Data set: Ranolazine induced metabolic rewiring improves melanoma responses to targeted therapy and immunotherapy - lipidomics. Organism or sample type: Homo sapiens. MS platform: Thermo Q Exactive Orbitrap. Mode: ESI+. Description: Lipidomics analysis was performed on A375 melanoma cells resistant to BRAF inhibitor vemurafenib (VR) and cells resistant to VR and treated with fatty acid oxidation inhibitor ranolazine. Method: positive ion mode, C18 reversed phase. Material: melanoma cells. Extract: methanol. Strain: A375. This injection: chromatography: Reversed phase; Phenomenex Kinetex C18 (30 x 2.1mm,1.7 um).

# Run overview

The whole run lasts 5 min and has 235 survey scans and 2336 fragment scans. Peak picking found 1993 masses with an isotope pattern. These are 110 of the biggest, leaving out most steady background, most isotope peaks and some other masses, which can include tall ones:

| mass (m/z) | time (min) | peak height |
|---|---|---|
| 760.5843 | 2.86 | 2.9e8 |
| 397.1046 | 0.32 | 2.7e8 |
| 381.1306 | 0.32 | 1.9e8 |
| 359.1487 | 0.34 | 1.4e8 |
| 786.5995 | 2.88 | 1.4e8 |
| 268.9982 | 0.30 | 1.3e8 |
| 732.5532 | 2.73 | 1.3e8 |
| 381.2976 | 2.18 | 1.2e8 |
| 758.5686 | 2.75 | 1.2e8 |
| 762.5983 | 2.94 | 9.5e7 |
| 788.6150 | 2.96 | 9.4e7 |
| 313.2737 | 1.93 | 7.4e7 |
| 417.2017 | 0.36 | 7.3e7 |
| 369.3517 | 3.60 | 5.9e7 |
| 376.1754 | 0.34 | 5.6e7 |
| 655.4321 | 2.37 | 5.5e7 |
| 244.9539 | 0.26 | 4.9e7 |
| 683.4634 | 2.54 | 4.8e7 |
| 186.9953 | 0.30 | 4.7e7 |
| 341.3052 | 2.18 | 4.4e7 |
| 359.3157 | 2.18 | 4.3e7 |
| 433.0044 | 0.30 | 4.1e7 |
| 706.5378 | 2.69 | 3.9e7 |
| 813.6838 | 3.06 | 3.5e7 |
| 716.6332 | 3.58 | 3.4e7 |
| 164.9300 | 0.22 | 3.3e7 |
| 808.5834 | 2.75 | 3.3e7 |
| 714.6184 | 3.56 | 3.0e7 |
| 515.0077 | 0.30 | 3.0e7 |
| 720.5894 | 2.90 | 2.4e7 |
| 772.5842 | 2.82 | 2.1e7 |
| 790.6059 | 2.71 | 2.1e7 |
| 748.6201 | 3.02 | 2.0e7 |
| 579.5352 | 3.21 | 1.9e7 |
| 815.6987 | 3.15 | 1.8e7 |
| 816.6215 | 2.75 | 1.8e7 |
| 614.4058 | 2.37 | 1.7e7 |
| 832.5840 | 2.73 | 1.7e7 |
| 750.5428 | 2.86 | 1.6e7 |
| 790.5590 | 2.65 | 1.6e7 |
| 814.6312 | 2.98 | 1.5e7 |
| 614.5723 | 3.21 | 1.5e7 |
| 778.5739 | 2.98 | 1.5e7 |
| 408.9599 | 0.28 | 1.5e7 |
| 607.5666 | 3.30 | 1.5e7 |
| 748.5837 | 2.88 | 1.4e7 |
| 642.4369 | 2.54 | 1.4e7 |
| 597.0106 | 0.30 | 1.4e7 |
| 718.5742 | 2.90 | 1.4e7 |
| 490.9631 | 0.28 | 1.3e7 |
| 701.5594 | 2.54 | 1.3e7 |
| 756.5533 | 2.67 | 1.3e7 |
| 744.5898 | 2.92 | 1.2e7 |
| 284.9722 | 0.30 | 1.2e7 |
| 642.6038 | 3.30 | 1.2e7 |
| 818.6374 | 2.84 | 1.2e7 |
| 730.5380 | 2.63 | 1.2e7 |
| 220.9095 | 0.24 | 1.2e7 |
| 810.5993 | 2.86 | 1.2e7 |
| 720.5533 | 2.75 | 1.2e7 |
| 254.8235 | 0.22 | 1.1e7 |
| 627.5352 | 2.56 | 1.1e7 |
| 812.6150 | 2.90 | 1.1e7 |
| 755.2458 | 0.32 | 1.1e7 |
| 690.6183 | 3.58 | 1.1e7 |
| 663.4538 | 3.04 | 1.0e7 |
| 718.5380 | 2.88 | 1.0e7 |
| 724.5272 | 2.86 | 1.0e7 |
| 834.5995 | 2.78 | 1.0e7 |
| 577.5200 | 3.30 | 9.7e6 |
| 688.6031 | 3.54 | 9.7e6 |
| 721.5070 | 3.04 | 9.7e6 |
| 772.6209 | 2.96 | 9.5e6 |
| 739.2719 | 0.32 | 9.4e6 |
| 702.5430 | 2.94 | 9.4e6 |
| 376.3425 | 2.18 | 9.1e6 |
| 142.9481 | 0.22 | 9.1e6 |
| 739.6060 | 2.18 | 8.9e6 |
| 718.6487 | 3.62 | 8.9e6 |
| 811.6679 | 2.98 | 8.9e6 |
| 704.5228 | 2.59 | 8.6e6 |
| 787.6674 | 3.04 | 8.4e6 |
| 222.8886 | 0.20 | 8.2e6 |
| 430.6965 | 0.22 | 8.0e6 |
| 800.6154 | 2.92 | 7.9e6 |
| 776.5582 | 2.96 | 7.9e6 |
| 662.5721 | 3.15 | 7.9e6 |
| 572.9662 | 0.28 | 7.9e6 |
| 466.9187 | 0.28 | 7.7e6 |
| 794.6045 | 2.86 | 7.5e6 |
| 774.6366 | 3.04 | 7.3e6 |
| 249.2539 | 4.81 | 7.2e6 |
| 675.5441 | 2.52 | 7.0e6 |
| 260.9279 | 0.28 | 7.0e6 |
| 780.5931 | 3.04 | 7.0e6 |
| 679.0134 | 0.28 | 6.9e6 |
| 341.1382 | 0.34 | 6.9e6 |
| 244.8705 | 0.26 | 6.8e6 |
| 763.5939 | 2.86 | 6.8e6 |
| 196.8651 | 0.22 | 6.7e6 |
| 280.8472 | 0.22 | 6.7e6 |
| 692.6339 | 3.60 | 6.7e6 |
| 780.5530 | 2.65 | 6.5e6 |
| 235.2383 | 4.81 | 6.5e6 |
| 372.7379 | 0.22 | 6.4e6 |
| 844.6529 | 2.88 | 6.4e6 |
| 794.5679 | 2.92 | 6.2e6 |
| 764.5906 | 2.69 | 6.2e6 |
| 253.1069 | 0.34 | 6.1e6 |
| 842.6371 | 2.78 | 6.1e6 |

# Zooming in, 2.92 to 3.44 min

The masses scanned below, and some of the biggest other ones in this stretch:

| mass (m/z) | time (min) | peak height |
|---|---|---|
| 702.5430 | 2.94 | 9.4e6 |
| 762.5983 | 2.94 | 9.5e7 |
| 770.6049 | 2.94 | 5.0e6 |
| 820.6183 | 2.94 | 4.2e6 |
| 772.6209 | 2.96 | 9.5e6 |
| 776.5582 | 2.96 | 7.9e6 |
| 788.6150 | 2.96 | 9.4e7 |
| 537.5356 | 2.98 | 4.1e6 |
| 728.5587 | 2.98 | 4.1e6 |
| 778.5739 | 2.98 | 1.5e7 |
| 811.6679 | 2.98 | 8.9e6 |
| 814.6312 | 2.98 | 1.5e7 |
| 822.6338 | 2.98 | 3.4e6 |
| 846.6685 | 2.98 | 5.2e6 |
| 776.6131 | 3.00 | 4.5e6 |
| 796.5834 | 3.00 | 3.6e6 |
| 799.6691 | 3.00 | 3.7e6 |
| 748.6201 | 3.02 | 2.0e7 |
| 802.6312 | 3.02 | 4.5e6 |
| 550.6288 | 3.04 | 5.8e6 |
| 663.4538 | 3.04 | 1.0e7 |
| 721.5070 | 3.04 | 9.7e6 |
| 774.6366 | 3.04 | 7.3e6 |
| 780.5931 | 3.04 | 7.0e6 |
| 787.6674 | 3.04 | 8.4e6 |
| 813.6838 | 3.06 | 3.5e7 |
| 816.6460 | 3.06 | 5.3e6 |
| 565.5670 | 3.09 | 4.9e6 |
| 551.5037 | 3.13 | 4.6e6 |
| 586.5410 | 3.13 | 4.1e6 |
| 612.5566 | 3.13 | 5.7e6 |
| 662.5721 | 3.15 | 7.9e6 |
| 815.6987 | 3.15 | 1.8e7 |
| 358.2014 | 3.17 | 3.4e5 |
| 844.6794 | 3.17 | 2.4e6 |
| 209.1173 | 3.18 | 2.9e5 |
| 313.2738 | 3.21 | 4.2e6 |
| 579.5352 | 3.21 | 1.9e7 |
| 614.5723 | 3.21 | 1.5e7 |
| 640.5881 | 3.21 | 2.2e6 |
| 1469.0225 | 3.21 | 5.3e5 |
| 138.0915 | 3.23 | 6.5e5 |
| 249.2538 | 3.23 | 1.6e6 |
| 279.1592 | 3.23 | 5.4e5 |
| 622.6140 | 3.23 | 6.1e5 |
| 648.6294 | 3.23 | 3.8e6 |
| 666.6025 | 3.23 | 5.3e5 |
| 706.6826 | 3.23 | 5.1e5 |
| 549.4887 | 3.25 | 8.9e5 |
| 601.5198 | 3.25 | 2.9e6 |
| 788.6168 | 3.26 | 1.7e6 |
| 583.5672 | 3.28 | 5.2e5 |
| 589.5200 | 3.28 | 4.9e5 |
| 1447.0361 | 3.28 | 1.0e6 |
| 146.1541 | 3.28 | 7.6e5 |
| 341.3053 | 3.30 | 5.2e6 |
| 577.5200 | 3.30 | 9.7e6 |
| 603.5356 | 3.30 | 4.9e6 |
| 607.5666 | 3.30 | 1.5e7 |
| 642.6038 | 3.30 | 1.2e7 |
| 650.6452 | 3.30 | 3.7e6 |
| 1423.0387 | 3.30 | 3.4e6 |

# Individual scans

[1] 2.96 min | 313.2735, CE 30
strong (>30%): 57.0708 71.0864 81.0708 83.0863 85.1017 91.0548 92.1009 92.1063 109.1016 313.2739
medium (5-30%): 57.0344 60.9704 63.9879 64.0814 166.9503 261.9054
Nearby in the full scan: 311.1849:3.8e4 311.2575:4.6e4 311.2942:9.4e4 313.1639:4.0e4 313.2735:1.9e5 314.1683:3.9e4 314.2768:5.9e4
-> Ion formula C19H37O3+; adduct and structure open. May be an in-source fragment. (p = 0.92).
Assigned peaks:
57.0344 = C3H5O+
57.0708 = C4H9+
71.0864 = C5H11+
81.0708 = C6H9+
83.0863 = C6H11+
85.1017 = C6H13+
91.0548 = C7H7+
109.1016 = C8H13+
313.2739 = precursor

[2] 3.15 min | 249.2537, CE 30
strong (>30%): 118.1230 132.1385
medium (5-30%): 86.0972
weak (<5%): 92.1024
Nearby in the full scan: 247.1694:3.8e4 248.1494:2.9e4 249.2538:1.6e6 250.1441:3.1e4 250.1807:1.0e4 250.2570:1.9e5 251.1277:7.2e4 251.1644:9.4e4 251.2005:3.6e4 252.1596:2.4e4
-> Small ions: 132.1385 C7H18NO+, 118.1230 C6H16NO+. No formula scored well. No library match.

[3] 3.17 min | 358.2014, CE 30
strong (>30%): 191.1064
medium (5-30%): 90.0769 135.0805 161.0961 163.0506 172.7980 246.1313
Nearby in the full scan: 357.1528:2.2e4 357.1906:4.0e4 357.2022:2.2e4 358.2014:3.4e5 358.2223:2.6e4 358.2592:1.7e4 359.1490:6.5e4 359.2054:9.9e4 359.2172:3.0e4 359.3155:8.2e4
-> Ion formula C21H28NO4+; adduct and structure open. A better scan would help confirm this.

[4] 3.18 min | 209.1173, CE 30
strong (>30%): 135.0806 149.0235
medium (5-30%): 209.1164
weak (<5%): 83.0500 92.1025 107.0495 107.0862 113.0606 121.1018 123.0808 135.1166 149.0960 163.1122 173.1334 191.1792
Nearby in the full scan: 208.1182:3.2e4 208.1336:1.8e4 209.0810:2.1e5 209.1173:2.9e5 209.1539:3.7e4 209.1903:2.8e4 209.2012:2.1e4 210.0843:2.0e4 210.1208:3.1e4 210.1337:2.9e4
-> Ion formula C12H17O3+; adduct and structure open. Some main peaks are unassigned, so the spectrum may be mixed. The spectrum may be mixed.

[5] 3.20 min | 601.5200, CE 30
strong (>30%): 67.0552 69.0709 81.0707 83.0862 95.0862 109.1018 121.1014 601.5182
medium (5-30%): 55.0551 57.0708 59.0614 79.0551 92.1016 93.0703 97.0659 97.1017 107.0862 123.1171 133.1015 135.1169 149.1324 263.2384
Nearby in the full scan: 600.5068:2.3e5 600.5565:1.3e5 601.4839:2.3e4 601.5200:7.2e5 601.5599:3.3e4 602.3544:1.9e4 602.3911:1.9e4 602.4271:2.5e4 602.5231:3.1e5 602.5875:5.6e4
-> Likely formula C39H70O5 ([M+H-H2O]+, ion C39H69O4+). (p = 0.90).
Assigned peaks:
55.0551 = C4H7+
57.0708 = C4H9+
67.0552 = C5H7+
69.0709 = C5H9+
79.0551 = C6H7+
81.0707 = C6H9+
83.0862 = C6H11+
93.0703 = C7H9+
95.0862 = C7H11+
97.0659 = C6H9O+
97.1017 = C7H13+
107.0862 = C8H11+
109.1018 = C8H13+
121.1014 = C9H13+
123.1171 = C9H15+
133.1015 = C10H13+
135.1169 = C10H15+
149.1324 = C11H17+
263.2384 = C18H31O+
601.5182 = precursor

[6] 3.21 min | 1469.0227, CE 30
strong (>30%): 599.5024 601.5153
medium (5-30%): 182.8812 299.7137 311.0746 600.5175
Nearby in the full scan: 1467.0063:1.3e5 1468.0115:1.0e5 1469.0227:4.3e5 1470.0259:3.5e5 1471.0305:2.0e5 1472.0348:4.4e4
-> Tentative composition C81H148NO17P2+. A better scan would help confirm this. Some main peaks are unassigned, so the spectrum may be mixed.

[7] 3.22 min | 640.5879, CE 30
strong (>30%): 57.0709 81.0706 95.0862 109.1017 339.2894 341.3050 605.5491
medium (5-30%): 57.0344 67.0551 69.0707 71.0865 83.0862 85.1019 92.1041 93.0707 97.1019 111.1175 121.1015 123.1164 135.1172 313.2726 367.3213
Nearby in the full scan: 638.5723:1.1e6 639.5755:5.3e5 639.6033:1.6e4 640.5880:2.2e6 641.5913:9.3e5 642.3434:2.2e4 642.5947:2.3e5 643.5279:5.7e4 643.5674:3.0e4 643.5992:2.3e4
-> Ion formula C39H78NO5+; adduct and structure open. (p = 1.00).
Assigned peaks:
57.0344 = C3H5O+
57.0709 = C4H9+
67.0551 = C5H7+
69.0707 = C5H9+
71.0865 = C5H11+
81.0706 = C6H9+
83.0862 = C6H11+
85.1019 = C6H13+
93.0707 = C7H9+
95.0862 = C7H11+
97.1019 = C7H13+
109.1017 = C8H13+
111.1175 = C8H15+
121.1015 = C9H13+
135.1172 = C10H15+

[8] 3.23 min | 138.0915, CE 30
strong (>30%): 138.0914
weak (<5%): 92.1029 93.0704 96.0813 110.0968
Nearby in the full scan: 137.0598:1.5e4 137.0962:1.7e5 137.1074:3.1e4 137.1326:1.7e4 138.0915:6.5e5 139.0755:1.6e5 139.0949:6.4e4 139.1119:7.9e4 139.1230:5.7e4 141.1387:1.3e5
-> Ion formula C8H12NO+; adduct and structure open. A better scan would help confirm this. (p = 0.98).
Structure candidates for C8H11NO [M+H]+, most likely first:
1,2,3,4,5,6-hexahydro-7H-cyclopenta[b]pyridin-7-one, O=C1CCC2=C1NCCC2: 17%
not listed: 83%
Assigned peaks:
93.0704 = C7H9+ (CH3NO lost)
96.0813 = C6H10N+ (C2H2O lost)
110.0968 = C7H12N+ (CO lost)
138.0914 = precursor

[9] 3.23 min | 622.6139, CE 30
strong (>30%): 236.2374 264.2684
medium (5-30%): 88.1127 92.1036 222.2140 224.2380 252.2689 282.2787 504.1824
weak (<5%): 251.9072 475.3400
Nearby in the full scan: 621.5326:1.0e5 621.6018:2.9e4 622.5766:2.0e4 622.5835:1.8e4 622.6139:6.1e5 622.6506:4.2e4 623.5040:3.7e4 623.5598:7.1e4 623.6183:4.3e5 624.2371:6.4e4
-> Ion formula C40H80NO3+; adduct and structure open. A better scan would help confirm this.

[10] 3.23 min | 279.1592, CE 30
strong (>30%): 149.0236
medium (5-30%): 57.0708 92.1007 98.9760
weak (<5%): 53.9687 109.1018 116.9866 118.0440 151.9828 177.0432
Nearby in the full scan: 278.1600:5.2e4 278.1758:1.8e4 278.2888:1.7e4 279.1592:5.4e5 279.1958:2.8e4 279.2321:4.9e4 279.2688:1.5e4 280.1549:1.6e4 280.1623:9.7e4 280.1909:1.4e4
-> [M+H]+ of C16H22O4; best candidate, uncertain: MEHP, CCCCC(CC)COC(=O)c1ccccc1C(=O)O. (p = 0.54).
Structure candidates for C16H22O4 [M+H]+, most likely first:
MEHP, CCCCC(CC)COC(=O)c1ccccc1C(=O)O: 54%
Dibutyl phthalate, CCCCOC(=O)c1ccccc1C(=O)OCCCC: 8%
Octyl hydrogen phthalate, CCCCCCCCOC(=O)c1ccccc1C(=O)O: 6%
Diisobutyl phthalate, CC(C)COC(=O)c1ccccc1C(=O)OCC(C)C: 4%
not listed: 28%
Assigned peaks:
57.0708 = C4H9+
109.1018 = C8H13+
149.0236 = C8H5O3+

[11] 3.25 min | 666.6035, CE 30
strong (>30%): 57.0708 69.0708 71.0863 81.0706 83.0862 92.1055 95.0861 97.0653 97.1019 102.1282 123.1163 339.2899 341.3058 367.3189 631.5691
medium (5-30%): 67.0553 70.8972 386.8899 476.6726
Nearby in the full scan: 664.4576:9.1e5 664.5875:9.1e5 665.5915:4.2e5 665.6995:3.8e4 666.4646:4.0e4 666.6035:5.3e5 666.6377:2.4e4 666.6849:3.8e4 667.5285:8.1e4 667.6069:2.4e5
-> Ion formula C41H80NO5+; adduct and structure open. (p = 1.00).
Assigned peaks:
57.0708 = C4H9+
67.0553 = C5H7+
69.0708 = C5H9+
71.0863 = C5H11+
81.0706 = C6H9+
83.0862 = C6H11+
95.0861 = C7H11+
97.0653 = C6H9O+
97.1019 = C7H13+
341.3058 = C21H41O3+
631.5691 = C41H75O4+ (H2O + NH3 lost)

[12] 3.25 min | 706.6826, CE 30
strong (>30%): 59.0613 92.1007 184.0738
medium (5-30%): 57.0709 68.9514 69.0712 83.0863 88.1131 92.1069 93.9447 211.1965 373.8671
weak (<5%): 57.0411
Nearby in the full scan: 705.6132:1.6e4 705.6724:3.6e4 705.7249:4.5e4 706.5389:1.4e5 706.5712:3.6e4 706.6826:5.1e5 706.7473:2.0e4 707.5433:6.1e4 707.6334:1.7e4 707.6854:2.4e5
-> Small ions: 88.1131 C5H14N+, 83.0863 C6H11+, 59.0613 C2H7N2+. No formula scored well. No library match.

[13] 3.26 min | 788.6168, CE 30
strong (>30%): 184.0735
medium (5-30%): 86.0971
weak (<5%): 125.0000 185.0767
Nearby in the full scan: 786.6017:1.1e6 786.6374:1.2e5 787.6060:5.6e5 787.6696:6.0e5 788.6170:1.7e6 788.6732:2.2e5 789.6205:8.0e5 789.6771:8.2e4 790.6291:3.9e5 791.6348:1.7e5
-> phosphatidylcholine; PC 36:1; C44H86NO8P; [M+H]+.
Assigned peaks:
86.0971 = C5H12N+
184.0735 = C5H15NO4P+

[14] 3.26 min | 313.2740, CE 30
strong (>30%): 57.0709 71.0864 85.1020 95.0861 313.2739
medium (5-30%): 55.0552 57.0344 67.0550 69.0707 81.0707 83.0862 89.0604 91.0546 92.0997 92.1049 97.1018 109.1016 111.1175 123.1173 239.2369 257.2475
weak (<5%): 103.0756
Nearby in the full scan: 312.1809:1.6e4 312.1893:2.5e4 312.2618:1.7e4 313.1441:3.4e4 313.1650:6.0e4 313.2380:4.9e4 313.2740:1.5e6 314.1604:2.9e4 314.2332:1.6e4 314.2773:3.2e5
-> Ion formula C19H37O3+; adduct and structure open. May be an in-source fragment. (p = 1.00).
Assigned peaks:
55.0552 = C4H7+
57.0344 = C3H5O+
57.0709 = C4H9+
67.0550 = C5H7+
69.0707 = C5H9+
71.0864 = C5H11+
81.0707 = C6H9+
83.0862 = C6H11+
85.1020 = C6H13+
91.0546 = C7H7+
95.0861 = C7H11+
97.1018 = C7H13+
103.0756 = C5H11O2+
109.1016 = C8H13+
111.1175 = C8H15+
123.1173 = C9H15+
313.2739 = precursor

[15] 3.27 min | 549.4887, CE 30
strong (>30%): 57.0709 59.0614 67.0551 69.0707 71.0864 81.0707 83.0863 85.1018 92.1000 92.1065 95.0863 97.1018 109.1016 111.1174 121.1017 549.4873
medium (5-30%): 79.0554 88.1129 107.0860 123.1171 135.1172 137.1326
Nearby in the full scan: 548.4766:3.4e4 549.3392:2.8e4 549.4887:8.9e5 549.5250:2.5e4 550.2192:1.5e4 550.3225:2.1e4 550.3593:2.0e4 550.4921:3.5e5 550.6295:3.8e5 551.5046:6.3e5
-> Small ions: 137.1326 C10H17+, 135.1172 C10H15+, 123.1171 C9H15+, 121.1017 C9H13+, 111.1174 C8H15+, 109.1016 C8H13+, 107.0860 C8H11+, 97.1018 C7H13+, 95.0863 C7H11+, 88.1129 C5H14N+, 85.1018 C6H13+, 83.0863 C6H11+, 81.0707 C6H9+, 71.0864 C5H11+, 69.0707 C5H9+, 67.0551 C5H7+. No formula scored well. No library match.

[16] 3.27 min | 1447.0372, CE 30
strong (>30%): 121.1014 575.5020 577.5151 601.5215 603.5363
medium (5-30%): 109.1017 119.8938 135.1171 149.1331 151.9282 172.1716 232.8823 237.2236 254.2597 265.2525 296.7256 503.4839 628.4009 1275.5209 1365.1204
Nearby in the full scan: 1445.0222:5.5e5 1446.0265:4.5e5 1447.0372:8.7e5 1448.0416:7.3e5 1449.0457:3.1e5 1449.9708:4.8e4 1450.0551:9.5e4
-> Ion formula C79H150NO17P2+; adduct and structure open. Some main peaks are unassigned, so the spectrum may be mixed.

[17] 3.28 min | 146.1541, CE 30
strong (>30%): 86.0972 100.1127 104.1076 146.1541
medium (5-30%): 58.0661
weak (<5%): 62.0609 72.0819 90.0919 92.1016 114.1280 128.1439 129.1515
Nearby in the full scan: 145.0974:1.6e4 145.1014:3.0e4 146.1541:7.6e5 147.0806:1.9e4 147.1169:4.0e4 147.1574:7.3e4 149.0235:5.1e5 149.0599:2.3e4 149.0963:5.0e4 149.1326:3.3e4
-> Likely formula C8H19NO ([M+H]+, ion C8H20NO+). (p = 0.90).
Structure candidates for C8H19NO [M+H]+, most likely first:
N-ethyl-N-propylpropan-1-amine oxide, CCC[N+]([O-])(CC)CCC: 31%
CCCC[N+](C)([O-])CCC (in silico): 6%
not listed: 63%
Assigned peaks:
58.0661 = C3H8N+ (C5H12O lost)
62.0609 = C2H8NO+ (C6H12 lost)
86.0972 = C5H12N+ (C3H8O lost)
90.0919 = C4H12NO+ (C4H8 lost)
100.1127 = C6H14N+ (C2H6O lost)
104.1076 = C5H14NO+ (C3H6 lost)
114.1280 = C7H16N+ (CH4O lost)
128.1439 = C8H18N+ (H2O lost)
146.1541 = precursor

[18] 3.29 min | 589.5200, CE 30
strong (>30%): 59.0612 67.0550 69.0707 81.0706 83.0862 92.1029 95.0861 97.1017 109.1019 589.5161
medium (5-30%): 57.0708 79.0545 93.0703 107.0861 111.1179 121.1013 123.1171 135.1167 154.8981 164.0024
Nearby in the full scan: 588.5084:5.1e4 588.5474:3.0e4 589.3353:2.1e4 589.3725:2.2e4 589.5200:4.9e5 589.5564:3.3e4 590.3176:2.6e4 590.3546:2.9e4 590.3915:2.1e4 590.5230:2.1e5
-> Candidate ion formulas, none certain: C38H69O4+ 0.90. Top candidate: [M+H]+ of C38H68O4. Under C38H69O4+: fragment formulas: 135.1167 C10H15+, 123.1171 C9H15+, 121.1013 C9H13+, 111.1179 C8H15+, 109.1019 C8H13+, 107.0861 C8H11+, 97.1017 C7H13+, 95.0861 C7H11+, 93.0703 C7H9+, 83.0862 C6H11+, 81.0706 C6H9+, 79.0545 C6H7+, 69.0707 C5H9+, 67.0550 C5H7+, 57.0708 C4H9+. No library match.

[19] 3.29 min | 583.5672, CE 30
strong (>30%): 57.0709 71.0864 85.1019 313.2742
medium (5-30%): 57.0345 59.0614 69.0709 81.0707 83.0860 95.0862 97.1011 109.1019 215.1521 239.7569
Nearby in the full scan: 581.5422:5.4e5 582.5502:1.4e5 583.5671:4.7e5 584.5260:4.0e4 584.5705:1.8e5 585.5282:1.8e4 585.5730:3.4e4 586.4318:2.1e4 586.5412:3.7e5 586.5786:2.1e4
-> Ion formula C37H75O4+; adduct and structure open. (p = 1.00).
Assigned peaks:
57.0345 = C3H5O+
57.0709 = C4H9+
69.0709 = C5H9+
71.0864 = C5H11+
81.0707 = C6H9+
83.0860 = C6H11+
85.1019 = C6H13+
95.0862 = C7H11+
97.1011 = C7H13+
109.1019 = C8H13+

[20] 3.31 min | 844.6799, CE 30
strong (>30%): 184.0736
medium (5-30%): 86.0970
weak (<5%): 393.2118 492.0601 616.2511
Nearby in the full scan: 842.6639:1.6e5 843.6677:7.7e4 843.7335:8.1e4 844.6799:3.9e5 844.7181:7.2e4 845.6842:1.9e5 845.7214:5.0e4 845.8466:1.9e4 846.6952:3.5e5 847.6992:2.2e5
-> PC 40:1, C48H94NO8P, [M+H]+; phosphatidylcholine by its class-specific fragments.
Assigned peaks:
86.0970 = C5H12N+
184.0736 = C5H15NO4P+

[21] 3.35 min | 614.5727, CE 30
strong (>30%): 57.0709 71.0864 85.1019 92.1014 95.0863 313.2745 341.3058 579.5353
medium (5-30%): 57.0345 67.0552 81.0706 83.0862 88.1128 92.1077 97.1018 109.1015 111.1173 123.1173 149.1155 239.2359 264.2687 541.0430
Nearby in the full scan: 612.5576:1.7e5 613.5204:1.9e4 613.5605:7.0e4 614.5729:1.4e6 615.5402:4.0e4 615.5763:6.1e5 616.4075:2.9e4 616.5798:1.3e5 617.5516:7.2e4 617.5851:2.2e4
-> Level 3: DG 16:0_18:0 | C37H72O5 | [M+NH4]+. The spectrum gives chain length, not branching or attachment site.
Assigned peaks:
57.0345 = C3H5O+
57.0709 = C4H9+
67.0552 = C5H7+
71.0864 = C5H11+
81.0706 = C6H9+
83.0862 = C6H11+
85.1019 = C6H13+
88.1128 = C5H14N+
95.0863 = C7H11+
97.1018 = C7H13+
109.1015 = C8H13+
111.1173 = C8H15+
123.1173 = C9H15+
313.2745 = C19H37O3+
341.3058 = C21H41O3+

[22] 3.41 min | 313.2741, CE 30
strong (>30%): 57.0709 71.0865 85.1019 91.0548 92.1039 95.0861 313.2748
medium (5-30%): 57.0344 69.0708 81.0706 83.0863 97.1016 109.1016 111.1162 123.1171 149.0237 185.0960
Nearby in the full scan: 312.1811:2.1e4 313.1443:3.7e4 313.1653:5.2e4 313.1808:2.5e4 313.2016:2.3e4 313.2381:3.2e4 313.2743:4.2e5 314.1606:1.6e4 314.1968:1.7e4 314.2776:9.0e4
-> Appears at about the same time as scan 21, which has this ion among its fragments, so it may be a piece broken off in the ion source. Without that clue: Ion formula C19H37O3+; adduct and structure open. (p = 1.00). Likely class: Glycerolipids. May be an in-source fragment.
Assigned peaks:
57.0344 = C3H5O+
57.0709 = C4H9+
69.0708 = C5H9+
71.0865 = C5H11+
81.0706 = C6H9+
83.0863 = C6H11+
85.1019 = C6H13+
91.0548 = C7H7+
95.0861 = C7H11+
97.1016 = C7H13+
109.1016 = C8H13+
123.1171 = C9H15+
313.2748 = precursor

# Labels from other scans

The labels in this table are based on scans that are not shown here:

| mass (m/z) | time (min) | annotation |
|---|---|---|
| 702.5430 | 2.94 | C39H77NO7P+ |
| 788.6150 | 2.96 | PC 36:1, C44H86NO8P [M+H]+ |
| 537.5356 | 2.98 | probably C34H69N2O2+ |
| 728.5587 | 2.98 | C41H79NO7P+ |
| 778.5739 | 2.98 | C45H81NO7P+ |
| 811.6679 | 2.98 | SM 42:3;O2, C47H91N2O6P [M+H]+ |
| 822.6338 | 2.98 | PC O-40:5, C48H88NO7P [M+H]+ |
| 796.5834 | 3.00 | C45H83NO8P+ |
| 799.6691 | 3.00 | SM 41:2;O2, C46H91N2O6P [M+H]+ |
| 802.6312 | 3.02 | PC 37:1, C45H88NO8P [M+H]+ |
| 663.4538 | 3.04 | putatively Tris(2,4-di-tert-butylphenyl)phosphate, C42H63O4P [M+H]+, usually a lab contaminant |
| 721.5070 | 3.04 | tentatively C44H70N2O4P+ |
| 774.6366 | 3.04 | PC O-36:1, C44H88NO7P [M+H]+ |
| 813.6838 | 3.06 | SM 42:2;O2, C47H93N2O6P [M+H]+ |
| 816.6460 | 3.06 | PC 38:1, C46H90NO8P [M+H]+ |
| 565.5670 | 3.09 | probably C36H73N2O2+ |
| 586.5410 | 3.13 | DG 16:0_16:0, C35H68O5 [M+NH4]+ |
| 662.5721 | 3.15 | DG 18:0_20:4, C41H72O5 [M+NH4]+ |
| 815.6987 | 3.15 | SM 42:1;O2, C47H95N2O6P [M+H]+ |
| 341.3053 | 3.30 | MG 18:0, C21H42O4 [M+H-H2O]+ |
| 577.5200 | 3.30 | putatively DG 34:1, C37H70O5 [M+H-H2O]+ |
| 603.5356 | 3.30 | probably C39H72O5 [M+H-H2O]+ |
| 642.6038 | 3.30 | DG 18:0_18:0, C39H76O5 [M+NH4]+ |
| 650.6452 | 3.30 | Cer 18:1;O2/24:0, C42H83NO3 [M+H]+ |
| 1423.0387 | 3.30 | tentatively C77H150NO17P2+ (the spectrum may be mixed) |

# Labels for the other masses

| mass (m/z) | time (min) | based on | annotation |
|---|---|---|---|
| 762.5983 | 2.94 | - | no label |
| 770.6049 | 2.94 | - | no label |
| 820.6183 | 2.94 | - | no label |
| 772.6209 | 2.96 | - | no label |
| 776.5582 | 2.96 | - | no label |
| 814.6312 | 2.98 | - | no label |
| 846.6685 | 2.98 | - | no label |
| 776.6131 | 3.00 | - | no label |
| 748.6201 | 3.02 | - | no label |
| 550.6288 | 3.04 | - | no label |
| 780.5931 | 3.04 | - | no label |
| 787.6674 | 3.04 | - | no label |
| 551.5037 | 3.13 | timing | probably [M+H-H2O]+ of the molecule that gives 586.5410 (DG 16:0_16:0) |
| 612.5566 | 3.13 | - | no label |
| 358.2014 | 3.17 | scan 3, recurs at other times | probably C21H28NO4+ (perhaps background, or a peak's tail) |
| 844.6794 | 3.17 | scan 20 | PC 40:1, C48H94NO8P [M+H]+ |
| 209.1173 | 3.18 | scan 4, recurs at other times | probably C12H17O3+ (the spectrum may be mixed) (perhaps background, or a peak's tail) |
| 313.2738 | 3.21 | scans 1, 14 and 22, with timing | C19H37O3+, probably an in-source fragment of the molecule that gives 614.5723 (DG 16:0_18:0) |
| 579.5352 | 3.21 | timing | probably [M+H-H2O]+ of the molecule that gives 614.5723 (DG 16:0_18:0) |
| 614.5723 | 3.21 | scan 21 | DG 16:0_18:0, C37H72O5 [M+NH4]+ |
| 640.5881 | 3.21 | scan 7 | C39H78NO5+ |
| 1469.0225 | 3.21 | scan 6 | tentatively C81H148NO17P2+ (the spectrum may be mixed) |
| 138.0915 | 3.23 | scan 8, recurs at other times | probably C8H12NO+ (perhaps background, or a peak's tail) |
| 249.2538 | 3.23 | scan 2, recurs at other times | no label (perhaps background, or a peak's tail) |
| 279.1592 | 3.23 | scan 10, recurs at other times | tentatively MEHP, C16H22O4 [M+H]+, usually a lab contaminant (perhaps background, or a peak's tail) |
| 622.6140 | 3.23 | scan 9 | probably C40H80NO3+ |
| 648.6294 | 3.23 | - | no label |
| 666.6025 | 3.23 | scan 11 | C41H80NO5+ |
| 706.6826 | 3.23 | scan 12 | no label |
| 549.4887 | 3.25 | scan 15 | no label |
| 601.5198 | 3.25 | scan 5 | probably C39H70O5 [M+H-H2O]+ |
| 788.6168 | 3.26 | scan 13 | PC 36:1, C44H86NO8P [M+H]+ |
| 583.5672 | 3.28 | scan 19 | C37H75O4+ |
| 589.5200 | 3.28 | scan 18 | no label |
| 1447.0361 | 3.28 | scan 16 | probably C79H150NO17P2+ (the spectrum may be mixed) |
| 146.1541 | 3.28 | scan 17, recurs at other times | probably C8H19NO [M+H]+ (perhaps background, or a peak's tail) |
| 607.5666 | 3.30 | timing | probably [M+H-H2O]+ of the molecule that gives 642.6038 (DG 18:0_18:0) |

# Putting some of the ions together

- At 3.13 min, 2 masses probably come from one molecule, DG 16:0_16:0 (C35H68O5): 586.5410 [M+NH4]+ and 551.5037 [M+H-H2O]+.
- At 3.21 min, 3 masses probably come from one molecule, DG 16:0_18:0 (C37H72O5): 614.5723 [M+NH4]+, 579.5352 [M+H-H2O]+ and 313.2738 fragment.
- At 3.30 min, 2 masses probably come from one molecule, DG 18:0_18:0 (C39H76O5): 642.6038 [M+NH4]+ and 607.5666 [M+H-H2O]+.